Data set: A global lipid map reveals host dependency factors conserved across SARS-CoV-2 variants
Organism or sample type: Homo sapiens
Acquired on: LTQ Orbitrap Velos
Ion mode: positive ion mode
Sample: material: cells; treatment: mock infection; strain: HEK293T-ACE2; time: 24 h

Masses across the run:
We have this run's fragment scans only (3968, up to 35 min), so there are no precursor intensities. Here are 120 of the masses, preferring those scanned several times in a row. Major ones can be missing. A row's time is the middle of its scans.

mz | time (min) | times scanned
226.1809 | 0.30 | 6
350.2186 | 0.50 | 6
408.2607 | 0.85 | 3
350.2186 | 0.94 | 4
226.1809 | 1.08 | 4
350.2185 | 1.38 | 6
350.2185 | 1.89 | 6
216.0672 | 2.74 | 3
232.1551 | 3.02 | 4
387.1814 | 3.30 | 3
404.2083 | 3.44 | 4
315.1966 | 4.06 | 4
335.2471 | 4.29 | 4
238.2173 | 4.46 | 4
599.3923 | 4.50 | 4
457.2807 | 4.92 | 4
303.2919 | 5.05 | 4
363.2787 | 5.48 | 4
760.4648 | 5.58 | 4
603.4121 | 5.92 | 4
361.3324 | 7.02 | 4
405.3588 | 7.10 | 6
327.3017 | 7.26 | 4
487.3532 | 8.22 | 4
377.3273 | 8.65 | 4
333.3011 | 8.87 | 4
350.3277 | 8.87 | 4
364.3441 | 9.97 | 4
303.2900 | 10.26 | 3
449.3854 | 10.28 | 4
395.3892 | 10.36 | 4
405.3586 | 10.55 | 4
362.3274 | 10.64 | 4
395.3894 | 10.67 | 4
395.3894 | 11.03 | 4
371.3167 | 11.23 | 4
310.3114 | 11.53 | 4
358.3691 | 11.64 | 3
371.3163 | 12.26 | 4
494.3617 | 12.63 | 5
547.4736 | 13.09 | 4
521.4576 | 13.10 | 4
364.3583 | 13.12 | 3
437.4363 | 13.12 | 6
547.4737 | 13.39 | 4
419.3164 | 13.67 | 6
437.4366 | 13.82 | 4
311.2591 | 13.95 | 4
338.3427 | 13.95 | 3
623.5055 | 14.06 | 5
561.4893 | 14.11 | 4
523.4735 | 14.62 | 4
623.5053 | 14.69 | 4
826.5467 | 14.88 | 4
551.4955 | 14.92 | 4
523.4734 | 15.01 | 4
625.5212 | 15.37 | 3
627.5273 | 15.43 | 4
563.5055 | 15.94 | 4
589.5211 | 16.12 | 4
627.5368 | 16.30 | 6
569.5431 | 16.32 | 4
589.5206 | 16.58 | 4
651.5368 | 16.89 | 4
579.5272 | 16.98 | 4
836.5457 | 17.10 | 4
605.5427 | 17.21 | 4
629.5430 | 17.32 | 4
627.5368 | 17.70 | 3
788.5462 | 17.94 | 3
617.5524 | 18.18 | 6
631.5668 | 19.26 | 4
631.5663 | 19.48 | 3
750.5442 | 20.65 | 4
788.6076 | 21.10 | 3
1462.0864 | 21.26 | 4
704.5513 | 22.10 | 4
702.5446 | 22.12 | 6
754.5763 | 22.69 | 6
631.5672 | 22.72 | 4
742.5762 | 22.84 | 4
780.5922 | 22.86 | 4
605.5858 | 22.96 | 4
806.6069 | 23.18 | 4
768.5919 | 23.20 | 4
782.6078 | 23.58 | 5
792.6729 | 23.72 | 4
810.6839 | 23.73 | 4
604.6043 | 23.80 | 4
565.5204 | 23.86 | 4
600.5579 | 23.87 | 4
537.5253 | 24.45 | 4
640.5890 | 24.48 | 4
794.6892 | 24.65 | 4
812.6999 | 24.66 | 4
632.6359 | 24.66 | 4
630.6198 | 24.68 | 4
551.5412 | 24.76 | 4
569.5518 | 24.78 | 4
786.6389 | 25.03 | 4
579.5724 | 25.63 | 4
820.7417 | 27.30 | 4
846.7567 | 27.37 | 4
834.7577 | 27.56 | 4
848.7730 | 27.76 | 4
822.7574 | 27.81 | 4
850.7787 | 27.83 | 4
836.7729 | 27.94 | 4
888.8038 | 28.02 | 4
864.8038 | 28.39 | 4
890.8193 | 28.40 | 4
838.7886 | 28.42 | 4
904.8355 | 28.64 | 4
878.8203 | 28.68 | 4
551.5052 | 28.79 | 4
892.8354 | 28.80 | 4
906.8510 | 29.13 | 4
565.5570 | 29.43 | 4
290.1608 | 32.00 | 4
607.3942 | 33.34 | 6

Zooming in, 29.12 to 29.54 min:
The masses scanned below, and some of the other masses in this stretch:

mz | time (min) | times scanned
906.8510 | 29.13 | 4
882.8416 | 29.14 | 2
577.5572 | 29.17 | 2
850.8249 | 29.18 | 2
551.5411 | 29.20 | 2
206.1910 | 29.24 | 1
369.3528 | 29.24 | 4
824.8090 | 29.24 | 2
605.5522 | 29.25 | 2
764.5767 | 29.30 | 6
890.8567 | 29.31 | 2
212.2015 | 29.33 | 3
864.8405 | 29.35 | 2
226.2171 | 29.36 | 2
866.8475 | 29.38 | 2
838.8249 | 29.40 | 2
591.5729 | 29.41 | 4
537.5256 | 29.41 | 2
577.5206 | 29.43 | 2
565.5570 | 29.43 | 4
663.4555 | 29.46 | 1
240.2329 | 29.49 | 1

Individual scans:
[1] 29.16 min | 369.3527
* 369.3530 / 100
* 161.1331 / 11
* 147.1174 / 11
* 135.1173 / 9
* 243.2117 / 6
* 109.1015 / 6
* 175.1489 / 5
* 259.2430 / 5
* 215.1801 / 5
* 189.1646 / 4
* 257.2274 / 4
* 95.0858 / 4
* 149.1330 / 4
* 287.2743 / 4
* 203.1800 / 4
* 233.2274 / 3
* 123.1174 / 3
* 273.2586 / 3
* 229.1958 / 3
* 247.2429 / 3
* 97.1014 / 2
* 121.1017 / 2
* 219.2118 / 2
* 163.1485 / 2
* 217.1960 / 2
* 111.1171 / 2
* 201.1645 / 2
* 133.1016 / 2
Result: Ion formula C27H45+; adduct and structure open.
Peaks:
  m/z 95.0858 C7H11+
  m/z 97.1014 C7H13+
  m/z 109.1015 C8H13+
  m/z 111.1171 C8H15+
  m/z 121.1017 C9H13+
  m/z 123.1174 C9H15+
  m/z 133.1016 C10H13+
  m/z 135.1173 C10H15+
  m/z 147.1174 C11H15+
  m/z 149.1330 C11H17+
  m/z 161.1331 C12H17+
  m/z 163.1485 C12H19+
  m/z 175.1489 C13H19+
  m/z 189.1646 C14H21+
  m/z 201.1645 C15H21+
  m/z 203.1800 C15H23+
  m/z 215.1801 C16H23+
  m/z 217.1960 C16H25+
  m/z 219.2118 C16H27+
  m/z 229.1958 C17H25+
  m/z 233.2274 C17H29+
  m/z 243.2117 C18H27+
  m/z 247.2429 C18H31+
  m/z 257.2274 C19H29+
  m/z 259.2430 C19H31+
  m/z 273.2586 C20H33+ (loss of C7H12)
  m/z 287.2743 C21H35+ (loss of C6H10)
  m/z 369.3530 C27H45+ precursor

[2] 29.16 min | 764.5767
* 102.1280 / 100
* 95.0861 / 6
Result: Small ions: 102.1280 C6H16N+, 95.0861 C7H11+. Formula: undetermined. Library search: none.

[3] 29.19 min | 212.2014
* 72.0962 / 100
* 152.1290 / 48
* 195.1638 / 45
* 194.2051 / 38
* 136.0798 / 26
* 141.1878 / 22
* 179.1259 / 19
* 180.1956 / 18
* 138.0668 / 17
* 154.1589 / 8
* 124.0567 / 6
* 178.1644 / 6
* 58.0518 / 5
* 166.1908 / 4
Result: Tentative composition C13H26NO+. Some main peaks are unassigned, so the spectrum may be mixed.

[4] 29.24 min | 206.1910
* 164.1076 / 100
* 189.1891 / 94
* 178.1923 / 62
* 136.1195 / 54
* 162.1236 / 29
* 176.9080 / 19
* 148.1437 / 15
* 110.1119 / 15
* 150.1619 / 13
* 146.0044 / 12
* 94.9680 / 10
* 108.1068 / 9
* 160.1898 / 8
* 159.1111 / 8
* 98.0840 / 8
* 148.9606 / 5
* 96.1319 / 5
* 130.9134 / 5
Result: Formula: undetermined. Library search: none.

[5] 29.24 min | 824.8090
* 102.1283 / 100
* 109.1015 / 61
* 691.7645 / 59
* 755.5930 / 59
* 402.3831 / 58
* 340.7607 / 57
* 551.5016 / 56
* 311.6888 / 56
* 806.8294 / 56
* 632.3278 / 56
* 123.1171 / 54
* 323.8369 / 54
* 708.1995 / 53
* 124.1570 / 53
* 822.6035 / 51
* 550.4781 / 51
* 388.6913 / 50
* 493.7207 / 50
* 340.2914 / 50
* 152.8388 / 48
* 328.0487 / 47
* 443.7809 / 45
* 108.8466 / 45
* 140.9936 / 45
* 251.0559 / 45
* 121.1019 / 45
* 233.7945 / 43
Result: Tentative composition C52H106NO5+.

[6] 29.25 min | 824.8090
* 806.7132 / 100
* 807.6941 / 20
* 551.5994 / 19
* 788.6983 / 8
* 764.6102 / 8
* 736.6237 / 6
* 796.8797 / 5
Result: Tentative composition C52H106NO5+.

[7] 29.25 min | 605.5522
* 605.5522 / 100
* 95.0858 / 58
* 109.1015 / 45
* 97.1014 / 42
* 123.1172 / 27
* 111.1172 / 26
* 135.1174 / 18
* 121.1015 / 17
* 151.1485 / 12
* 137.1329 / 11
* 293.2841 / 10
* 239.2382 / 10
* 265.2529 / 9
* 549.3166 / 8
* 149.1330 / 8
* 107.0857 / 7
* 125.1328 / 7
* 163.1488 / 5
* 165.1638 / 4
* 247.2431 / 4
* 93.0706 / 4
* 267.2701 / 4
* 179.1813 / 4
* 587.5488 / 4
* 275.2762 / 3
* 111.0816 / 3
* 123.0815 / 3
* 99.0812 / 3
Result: Ion formula C39H73O4+; adduct and structure open. Likely class: Glycerolipids.
Peaks:
  m/z 93.0706 C7H9+
  m/z 95.0858 C7H11+
  m/z 97.1014 C7H13+
  m/z 99.0812 C6H11O+
  m/z 107.0857 C8H11+
  m/z 109.1015 C8H13+
  m/z 111.0816 C7H11O+
  m/z 111.1172 C8H15+
  m/z 121.1015 C9H13+
  m/z 123.0815 C8H11O+
  m/z 123.1172 C9H15+
  m/z 125.1328 C9H17+
  m/z 135.1174 C10H15+
  m/z 137.1329 C10H17+
  m/z 149.1330 C11H17+
  m/z 151.1485 C11H19+
  m/z 163.1488 C12H19+
  m/z 165.1638 C12H21+
  m/z 239.2382 C16H31O+
  m/z 247.2431 C18H31+
  m/z 265.2529 C18H33O+
  m/z 267.2701 C18H35O+
  m/z 293.2841 C20H37O+
  m/z 605.5522 C39H73O4+ precursor

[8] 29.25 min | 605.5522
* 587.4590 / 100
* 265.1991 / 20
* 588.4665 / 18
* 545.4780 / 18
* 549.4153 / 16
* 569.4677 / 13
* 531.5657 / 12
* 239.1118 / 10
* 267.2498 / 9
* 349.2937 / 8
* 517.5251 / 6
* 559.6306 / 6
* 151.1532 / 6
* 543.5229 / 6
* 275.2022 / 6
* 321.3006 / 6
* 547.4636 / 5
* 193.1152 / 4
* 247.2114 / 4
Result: Ion formula C39H73O4+; adduct and structure open. This scan alone may not settle the call. Some main peaks are unassigned, so the spectrum may be mixed.

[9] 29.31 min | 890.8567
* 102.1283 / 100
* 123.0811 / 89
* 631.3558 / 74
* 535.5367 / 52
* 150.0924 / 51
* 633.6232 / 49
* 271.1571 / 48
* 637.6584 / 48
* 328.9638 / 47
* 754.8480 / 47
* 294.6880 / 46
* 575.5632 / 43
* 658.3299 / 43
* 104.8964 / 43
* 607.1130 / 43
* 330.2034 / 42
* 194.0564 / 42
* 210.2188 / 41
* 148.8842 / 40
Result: Tentative composition C57H112NO5+. This scan alone may not settle the call.

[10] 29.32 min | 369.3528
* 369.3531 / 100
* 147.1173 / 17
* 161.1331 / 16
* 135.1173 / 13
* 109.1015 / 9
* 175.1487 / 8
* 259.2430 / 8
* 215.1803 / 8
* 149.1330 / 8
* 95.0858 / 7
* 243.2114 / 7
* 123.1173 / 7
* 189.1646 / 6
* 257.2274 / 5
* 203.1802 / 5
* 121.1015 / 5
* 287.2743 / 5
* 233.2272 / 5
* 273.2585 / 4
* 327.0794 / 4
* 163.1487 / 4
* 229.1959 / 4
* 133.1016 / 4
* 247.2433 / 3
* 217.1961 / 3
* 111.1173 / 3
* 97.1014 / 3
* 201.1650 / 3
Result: Ion formula C27H45+; adduct and structure open.
Peaks:
  m/z 95.0858 C7H11+
  m/z 97.1014 C7H13+
  m/z 109.1015 C8H13+
  m/z 111.1173 C8H15+
  m/z 121.1015 C9H13+
  m/z 123.1173 C9H15+
  m/z 133.1016 C10H13+
  m/z 135.1173 C10H15+
  m/z 147.1173 C11H15+
  m/z 149.1330 C11H17+
  m/z 161.1331 C12H17+
  m/z 163.1487 C12H19+
  m/z 175.1487 C13H19+
  m/z 189.1646 C14H21+
  m/z 201.1650 C15H21+
  m/z 203.1802 C15H23+
  m/z 215.1803 C16H23+
  m/z 217.1961 C16H25+
  m/z 229.1959 C17H25+
  m/z 233.2272 C17H29+
  m/z 243.2114 C18H27+
  m/z 247.2433 C18H31+
  m/z 257.2274 C19H29+
  m/z 259.2430 C19H31+
  m/z 273.2585 C20H33+ (loss of C7H12)
  m/z 287.2743 C21H35+ (loss of C6H10)
  m/z 369.3531 C27H45+ precursor

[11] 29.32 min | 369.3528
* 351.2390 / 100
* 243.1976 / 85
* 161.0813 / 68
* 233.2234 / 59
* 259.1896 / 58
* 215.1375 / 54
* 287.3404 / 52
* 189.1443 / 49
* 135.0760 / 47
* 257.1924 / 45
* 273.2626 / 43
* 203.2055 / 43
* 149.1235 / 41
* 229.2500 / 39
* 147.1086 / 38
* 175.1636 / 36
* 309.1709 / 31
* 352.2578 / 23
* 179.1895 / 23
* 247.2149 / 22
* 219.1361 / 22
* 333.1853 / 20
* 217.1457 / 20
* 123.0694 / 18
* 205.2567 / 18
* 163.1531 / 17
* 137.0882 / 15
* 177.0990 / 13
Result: Ion formula C27H45+; adduct and structure open. This scan alone may not settle the call. Some main peaks are unassigned, so the spectrum may be mixed.

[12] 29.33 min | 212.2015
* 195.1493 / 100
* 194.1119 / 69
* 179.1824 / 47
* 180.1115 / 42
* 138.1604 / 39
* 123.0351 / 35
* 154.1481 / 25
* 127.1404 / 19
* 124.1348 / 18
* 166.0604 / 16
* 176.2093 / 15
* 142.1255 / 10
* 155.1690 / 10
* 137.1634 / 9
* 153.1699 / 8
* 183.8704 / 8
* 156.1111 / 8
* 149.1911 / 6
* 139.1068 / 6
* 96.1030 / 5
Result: Tentative composition C13H26NO+. Some main peaks are unassigned, so the spectrum may be mixed.

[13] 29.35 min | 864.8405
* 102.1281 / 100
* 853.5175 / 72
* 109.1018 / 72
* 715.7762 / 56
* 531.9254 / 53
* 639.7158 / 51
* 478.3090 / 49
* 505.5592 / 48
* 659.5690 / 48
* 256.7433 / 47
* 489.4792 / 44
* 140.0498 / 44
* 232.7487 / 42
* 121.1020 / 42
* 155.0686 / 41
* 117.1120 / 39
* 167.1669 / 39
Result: Tentative composition C55H110NO5+.

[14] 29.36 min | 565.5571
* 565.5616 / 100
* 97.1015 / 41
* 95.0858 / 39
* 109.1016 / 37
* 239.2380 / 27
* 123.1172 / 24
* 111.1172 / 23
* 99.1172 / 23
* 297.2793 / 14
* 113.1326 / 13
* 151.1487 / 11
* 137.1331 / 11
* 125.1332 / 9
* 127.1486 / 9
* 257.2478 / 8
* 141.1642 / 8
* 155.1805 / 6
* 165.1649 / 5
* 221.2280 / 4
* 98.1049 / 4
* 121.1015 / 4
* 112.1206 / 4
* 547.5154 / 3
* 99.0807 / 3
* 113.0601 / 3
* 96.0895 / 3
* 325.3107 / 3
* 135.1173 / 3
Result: Ranked ion formulas (unconfirmed): C37H73O3+ 0.89. The first would be C37H72O3 as [M+H]+. Assuming C37H73O3+: assigned product ions: 325.3107 C21H41O2+, 297.2793 C19H37O2+, 257.2478 C16H33O2+, 239.2380 C16H31O+, 221.2280 C16H29+, 165.1649 C12H21+, 155.1805 C11H23+, 151.1487 C11H19+, 141.1642 C10H21+, 137.1331 C10H17+, 135.1173 C10H15+, 127.1486 C9H19+, 125.1332 C9H17+, 123.1172 C9H15+, 121.1015 C9H13+, 113.1326 C8H17+, 113.0601 C6H9O2+, 111.1172 C8H15+, 109.1016 C8H13+, 99.1172 C7H15+, 99.0807 C6H11O+, 97.1015 C7H13+, 95.0858 C7H11+. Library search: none.

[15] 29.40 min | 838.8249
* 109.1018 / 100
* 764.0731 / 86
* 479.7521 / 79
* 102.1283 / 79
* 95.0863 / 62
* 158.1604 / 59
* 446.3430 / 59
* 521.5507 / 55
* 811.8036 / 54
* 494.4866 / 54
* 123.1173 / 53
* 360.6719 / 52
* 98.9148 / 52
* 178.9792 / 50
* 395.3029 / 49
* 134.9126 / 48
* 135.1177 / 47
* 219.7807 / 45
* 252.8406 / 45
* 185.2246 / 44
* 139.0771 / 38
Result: Tentative composition C53H108NO5+. This scan alone may not settle the call.

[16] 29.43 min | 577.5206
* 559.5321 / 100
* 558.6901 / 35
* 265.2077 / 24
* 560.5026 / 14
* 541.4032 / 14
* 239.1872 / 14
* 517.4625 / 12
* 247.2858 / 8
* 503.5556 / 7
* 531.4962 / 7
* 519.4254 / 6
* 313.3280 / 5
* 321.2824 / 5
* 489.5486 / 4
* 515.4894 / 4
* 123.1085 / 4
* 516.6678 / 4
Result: Tentative composition C37H69O4+. This scan alone may not settle the call. Some main peaks are unassigned, so the spectrum may be mixed.

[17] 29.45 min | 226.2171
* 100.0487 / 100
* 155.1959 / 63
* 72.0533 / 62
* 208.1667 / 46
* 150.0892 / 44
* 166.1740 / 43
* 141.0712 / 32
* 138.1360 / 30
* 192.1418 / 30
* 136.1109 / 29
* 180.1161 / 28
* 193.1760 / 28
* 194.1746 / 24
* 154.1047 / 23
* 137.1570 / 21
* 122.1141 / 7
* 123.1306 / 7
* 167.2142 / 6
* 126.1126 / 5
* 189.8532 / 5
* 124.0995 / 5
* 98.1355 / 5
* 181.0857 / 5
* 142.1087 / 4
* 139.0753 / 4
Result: Tentative composition C14H28NO+. This scan alone may not settle the call. Some main peaks are unassigned, so the spectrum may be mixed.

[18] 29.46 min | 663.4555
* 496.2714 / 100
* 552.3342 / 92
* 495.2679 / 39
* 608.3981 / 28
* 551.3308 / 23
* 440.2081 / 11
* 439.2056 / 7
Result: [M+H]+ of C42H63O4P, probably Tris(2,4-di-tert-butylphenyl)phosphate, CC(C)(C)c1ccc(OP(=O)(Oc2ccc(C(C)(C)C)cc2C(C)(C)C)Oc2ccc(C(C)(C)C)cc2C(C)(C)C)c(C(C)(C)C)c1.

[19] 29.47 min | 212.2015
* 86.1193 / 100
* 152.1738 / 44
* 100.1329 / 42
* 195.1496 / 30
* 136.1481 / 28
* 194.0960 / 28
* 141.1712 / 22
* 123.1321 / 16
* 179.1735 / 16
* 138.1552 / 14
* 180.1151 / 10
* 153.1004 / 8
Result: Tentative composition C13H26NO+. Some main peaks are unassigned, so the spectrum may be mixed.

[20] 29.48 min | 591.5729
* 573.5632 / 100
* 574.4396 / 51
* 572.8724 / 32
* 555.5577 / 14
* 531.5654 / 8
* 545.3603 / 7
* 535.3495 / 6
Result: Tentative composition C39H75O3+.
Peaks:
  m/z 573.5632 C39H73O2+ (loss of H2O)

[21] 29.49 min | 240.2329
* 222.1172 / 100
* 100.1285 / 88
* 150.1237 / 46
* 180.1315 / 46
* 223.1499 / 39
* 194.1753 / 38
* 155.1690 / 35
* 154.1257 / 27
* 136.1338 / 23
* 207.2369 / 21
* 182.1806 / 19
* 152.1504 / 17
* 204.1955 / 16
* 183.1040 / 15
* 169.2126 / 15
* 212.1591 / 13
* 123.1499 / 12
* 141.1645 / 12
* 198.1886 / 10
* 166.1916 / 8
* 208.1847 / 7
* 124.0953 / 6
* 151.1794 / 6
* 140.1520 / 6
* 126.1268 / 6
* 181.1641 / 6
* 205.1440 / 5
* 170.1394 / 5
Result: Tentative composition C15H30NO+. Some main peaks are unassigned, so the spectrum may be mixed.

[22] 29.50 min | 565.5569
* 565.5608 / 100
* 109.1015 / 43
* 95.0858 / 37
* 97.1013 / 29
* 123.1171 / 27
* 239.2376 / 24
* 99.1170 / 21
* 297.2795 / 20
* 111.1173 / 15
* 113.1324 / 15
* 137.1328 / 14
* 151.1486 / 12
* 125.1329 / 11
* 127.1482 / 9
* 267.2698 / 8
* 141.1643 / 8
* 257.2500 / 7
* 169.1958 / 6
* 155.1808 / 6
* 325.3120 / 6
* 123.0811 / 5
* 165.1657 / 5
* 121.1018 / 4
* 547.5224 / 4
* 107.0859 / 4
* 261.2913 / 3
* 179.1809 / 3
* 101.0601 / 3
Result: Ranked ion formulas (unconfirmed): C37H73O3+ 0.87. The first would be C37H72O3 as [M+H]+. Assuming C37H73O3+: assigned product ions: 325.3120 C21H41O2+, 297.2795 C19H37O2+, 267.2698 C18H35O+, 239.2376 C16H31O+, 179.1809 C13H23+, 169.1958 C12H25+, 155.1808 C11H23+, 151.1486 C11H19+, 141.1643 C10H21+, 137.1328 C10H17+, 127.1482 C9H19+, 125.1329 C9H17+, 123.1171 C9H15+, 123.0811 C8H11O+, 121.1018 C9H13+, 113.1324 C8H17+, 111.1173 C8H15+, 109.1015 C8H13+, 107.0859 C8H11+, 101.0601 C5H9O2+, 99.1170 C7H15+, 97.1013 C7H13+, 95.0858 C7H11+. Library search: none.

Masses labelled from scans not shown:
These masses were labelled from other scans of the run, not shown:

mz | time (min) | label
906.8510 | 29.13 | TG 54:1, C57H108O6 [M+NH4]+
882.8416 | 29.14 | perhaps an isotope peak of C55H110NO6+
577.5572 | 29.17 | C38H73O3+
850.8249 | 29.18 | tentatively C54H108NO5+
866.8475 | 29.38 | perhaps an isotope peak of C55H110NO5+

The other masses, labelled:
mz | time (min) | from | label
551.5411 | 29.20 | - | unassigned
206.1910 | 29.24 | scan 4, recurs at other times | unassigned (perhaps background, or a peak's tail)
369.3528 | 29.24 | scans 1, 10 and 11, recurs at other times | C27H45+ (perhaps background, or a peak's tail)
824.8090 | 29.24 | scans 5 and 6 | tentatively C52H106NO5+
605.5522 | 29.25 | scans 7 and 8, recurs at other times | C39H73O4+ (perhaps background, or a peak's tail)
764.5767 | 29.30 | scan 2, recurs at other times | unassigned (perhaps background, or a peak's tail)
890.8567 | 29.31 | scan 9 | tentatively C57H112NO5+
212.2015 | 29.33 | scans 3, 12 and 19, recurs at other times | tentatively C13H26NO+ (the spectrum may be mixed) (perhaps background, or a peak's tail)
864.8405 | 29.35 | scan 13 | tentatively C55H110NO5+
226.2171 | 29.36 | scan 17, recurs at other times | tentatively C14H28NO+ (the spectrum may be mixed) (perhaps background, or a peak's tail)
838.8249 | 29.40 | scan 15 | tentatively C53H108NO5+
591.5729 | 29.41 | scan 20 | tentatively C39H75O3+
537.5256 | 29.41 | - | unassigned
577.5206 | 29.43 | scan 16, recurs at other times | tentatively C37H69O4+ (the spectrum may be mixed) (perhaps background, or a peak's tail)
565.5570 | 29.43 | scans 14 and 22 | unassigned
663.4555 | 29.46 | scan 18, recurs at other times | likely Tris(2,4-di-tert-butylphenyl)phosphate, C42H63O4P [M+H]+, usually a lab contaminant (perhaps background, or a peak's tail)
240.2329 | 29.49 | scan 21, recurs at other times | tentatively C15H30NO+ (the spectrum may be mixed) (perhaps background, or a peak's tail)